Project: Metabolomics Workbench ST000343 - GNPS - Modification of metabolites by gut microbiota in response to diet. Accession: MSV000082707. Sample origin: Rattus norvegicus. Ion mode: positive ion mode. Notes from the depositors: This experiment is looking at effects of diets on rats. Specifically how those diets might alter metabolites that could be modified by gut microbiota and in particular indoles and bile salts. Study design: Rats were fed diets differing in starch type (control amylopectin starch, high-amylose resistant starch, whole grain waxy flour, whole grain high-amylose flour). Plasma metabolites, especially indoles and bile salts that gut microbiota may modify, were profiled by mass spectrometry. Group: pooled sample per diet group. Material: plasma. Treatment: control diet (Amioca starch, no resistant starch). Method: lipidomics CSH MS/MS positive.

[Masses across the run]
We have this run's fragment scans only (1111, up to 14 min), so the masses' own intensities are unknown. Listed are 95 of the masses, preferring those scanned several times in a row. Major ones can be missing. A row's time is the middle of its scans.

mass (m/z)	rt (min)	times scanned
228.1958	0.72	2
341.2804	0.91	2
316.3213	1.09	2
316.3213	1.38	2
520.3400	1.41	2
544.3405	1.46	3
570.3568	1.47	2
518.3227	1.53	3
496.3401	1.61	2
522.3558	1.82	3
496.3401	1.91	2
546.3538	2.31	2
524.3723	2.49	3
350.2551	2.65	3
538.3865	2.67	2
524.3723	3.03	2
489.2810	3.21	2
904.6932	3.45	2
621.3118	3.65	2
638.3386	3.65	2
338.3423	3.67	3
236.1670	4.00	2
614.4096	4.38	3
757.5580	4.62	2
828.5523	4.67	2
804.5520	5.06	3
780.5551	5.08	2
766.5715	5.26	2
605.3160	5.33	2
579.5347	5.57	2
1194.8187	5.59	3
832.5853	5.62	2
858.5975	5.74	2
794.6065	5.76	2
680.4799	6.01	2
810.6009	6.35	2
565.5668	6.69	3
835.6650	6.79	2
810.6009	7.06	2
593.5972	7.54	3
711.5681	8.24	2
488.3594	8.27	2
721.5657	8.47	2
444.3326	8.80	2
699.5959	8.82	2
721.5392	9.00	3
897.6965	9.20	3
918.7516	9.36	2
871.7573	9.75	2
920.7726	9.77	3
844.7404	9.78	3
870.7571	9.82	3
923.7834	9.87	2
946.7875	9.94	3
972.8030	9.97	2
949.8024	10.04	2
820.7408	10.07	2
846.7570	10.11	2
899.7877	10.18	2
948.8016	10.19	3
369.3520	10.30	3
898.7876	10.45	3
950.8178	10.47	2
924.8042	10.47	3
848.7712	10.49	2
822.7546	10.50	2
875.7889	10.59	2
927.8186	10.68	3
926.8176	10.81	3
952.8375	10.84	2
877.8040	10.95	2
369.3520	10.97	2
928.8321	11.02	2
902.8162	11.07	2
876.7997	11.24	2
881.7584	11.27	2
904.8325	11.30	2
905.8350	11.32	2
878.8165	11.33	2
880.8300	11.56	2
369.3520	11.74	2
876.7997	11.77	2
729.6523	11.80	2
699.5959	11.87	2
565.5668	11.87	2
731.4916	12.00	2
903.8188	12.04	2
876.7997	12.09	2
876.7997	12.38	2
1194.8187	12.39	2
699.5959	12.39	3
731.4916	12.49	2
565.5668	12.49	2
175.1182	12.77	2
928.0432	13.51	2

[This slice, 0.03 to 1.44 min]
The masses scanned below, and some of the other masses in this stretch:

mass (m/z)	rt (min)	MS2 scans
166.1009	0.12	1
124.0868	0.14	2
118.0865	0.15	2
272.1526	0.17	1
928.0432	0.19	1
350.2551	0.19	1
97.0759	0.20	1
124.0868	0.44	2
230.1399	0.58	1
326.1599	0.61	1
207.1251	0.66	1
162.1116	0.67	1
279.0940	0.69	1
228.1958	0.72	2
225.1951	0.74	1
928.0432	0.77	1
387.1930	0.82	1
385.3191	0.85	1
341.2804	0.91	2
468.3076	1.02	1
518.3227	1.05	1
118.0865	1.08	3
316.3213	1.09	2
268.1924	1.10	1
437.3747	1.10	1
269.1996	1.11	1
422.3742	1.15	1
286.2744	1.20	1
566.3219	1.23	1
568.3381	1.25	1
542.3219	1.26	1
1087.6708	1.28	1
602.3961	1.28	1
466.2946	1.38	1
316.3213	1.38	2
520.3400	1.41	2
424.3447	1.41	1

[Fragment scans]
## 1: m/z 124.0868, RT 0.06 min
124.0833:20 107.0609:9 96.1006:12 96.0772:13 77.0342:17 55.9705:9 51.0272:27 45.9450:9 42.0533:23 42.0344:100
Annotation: Likely formula C6H9N3 ([M+H]+, ion C6H10N3+). (p = 0.96).
Peak assignments:
  42.0344 C2H4N+ (C4H6N2 lost)
  107.0609 C6H7N2+ (NH3 lost)
Candidates for C6H9N3 [M+H]+, with the chance of each:
  benzene-1,3,5-triamine, Nc1cc(N)cc(N)c1 18%
  none of these 82%

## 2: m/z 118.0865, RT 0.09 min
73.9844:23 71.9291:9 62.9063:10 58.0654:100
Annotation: Composition C5H12NO2+; not identified further. (p = 1.00).
Peak assignments:
  58.0654 C3H8N+ (C2H4O2 lost)

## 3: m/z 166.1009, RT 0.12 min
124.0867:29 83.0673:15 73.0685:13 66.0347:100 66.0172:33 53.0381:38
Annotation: No confident formula. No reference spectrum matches.

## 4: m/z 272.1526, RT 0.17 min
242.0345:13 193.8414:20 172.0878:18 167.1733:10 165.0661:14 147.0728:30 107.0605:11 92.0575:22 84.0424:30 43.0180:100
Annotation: Low-mass fragments fit 107.0605 C6H7N2+, 43.0180 C2H3O+. No confident formula. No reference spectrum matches.

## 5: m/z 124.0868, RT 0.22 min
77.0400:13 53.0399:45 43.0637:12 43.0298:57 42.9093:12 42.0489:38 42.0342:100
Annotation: Ion formula probably C6H10N3+. (p = 0.53).
Peak assignments:
  42.0342 C2H4N+ (C4H6N2 lost)

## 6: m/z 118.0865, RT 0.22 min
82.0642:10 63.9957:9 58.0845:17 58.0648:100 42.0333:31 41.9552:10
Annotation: Composition C5H12NO2+; not identified further. (p = 0.98).
Peak assignments:
  42.0333 C2H4N+ (C3H8O2 lost)
  58.0648 C3H8N+ (C2H4O2 lost)
  82.0642 C5H8N+ (2 H2O lost)

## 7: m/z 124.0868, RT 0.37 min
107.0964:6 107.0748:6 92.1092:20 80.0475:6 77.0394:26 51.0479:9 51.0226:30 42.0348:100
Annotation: Composition C6H10N3+; not identified further. A better scan would help confirm this.

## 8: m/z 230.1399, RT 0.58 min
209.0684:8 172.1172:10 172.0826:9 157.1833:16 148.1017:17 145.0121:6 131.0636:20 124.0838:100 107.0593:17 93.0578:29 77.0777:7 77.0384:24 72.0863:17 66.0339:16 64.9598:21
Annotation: Ion formula probably C12H16N5+. The call may need more than this one scan. Much of the strong signal is not assigned to this ion.

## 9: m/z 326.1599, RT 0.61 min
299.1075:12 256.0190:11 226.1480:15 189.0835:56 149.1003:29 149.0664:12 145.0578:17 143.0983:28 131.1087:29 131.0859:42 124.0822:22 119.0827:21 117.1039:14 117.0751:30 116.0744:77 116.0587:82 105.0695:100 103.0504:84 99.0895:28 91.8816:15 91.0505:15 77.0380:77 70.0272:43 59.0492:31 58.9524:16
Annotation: Ion formula probably C16H24NO6+. Much of the strong signal is not assigned to this ion.

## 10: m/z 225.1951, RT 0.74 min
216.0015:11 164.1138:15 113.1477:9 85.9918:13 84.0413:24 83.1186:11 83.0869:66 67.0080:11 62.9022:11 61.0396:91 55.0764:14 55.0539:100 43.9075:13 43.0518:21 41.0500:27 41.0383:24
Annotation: Low-mass fragments fit 55.0539 C4H7+, 41.0383 C3H5+. No confident formula. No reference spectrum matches.

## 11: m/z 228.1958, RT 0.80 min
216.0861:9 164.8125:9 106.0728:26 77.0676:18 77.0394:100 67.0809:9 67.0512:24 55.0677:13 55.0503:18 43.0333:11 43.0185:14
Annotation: Ion formula probably C13H26NO2+.

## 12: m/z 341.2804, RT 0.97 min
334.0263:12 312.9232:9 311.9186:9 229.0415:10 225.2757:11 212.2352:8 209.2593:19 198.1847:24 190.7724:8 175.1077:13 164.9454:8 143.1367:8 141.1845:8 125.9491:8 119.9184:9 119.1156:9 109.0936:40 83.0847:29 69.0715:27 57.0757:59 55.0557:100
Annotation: Ion formula probably C19H37N2O3+. Much of the strong signal is not assigned to this ion.

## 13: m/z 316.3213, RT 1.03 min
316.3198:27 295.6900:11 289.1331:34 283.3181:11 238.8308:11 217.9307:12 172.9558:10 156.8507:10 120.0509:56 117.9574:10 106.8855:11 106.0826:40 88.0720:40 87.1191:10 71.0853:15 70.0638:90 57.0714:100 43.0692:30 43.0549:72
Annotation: Composition C19H42NO2+; not identified further. Much of the strong signal is not assigned to this ion.

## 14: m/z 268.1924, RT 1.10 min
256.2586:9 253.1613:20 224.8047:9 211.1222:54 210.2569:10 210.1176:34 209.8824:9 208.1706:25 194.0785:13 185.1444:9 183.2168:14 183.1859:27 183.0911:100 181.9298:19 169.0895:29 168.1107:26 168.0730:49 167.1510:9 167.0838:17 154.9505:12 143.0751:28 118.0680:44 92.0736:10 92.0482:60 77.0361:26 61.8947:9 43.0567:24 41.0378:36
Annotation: Losses from the precursor: C2H4O2 to 208.1706. Low-mass fragments fit 41.0378 C3H5+. No confident formula. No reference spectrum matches.

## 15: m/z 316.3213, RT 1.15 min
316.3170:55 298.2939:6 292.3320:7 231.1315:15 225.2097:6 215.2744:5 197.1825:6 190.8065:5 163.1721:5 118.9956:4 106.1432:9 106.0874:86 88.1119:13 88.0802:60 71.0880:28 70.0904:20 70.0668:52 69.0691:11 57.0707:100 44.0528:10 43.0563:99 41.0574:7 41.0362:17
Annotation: Low-mass fragments fit 88.1119 C5H14N+, 69.0691 C5H9+. No confident formula. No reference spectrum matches.

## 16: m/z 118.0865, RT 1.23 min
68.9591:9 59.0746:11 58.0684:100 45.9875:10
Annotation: Composition C5H12NO2+; not identified further. Much of the strong signal is not assigned to this ion.

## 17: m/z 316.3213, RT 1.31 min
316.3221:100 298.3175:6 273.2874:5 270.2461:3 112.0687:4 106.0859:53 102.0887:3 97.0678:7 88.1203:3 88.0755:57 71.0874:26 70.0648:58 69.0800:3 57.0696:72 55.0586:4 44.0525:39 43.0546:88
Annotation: Ranked ion formulas (unconfirmed): C19H42NO2+, score 0.74. If C19H42NO2+: fragments: 106.0859 C4H12NO2+, 88.0755 C4H10NO+, 70.0648 C4H8N+, 57.0696 C4H9+, 43.0546 C3H7+. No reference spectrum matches.

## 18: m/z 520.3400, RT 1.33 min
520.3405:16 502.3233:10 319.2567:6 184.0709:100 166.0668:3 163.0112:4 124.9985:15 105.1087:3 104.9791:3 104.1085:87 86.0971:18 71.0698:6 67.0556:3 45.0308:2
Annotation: Composition C26H51NO7P+; not identified further. A better scan would help confirm this.

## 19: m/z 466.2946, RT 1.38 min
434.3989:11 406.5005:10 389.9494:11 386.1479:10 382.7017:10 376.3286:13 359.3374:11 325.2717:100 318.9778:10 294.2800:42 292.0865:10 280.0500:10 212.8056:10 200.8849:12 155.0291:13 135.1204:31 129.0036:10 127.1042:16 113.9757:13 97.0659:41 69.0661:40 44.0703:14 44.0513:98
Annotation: Fragments are those of a lysophosphatidylethanolamine. Mass fits LPE 17:1, C22H44NO7P, as [M+H]+. The chain is known only by its carbons and double bonds.
Peak assignments:
  325.2717 C20H37O3+ (C2H8NO4P lost)

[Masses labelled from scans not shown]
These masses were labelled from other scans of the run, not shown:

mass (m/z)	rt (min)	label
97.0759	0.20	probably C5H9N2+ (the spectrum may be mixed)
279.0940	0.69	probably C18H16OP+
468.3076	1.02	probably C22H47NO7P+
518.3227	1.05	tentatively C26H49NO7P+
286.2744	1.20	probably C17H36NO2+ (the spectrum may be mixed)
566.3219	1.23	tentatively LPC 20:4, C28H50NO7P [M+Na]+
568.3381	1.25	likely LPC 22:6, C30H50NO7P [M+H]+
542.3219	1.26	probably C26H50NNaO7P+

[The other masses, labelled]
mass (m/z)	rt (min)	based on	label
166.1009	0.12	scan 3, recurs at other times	not assigned (perhaps background, or a peak's tail)
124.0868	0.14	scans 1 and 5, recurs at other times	probably C6H9N3 [M+H]+ (perhaps background, or a peak's tail)
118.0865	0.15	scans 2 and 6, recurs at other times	C5H12NO2+ (perhaps background, or a peak's tail)
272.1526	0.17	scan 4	not assigned
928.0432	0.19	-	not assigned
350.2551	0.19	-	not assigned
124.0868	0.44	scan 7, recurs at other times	probably C6H10N3+ (perhaps background, or a peak's tail)
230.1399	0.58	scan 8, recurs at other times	tentatively C12H16N5+ (the spectrum may be mixed) (perhaps background, or a peak's tail)
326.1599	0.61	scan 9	tentatively C16H24NO6+ (the spectrum may be mixed)
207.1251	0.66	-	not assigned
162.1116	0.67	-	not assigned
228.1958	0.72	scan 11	tentatively C13H26NO2+
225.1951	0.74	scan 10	not assigned
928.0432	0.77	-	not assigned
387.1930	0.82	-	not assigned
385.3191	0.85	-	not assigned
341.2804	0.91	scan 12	tentatively C19H37N2O3+ (the spectrum may be mixed)
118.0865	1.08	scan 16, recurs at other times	probably C5H12NO2+ (the spectrum may be mixed) (perhaps background, or a peak's tail)
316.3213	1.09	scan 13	probably C19H42NO2+ (the spectrum may be mixed)
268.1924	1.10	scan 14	not assigned
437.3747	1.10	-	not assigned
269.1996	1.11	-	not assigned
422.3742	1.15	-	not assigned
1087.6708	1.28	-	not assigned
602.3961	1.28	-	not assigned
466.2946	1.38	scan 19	LPE 17:1, C22H44NO7P [M+H]+
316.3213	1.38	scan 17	not assigned
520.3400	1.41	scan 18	probably C26H51NO7P+
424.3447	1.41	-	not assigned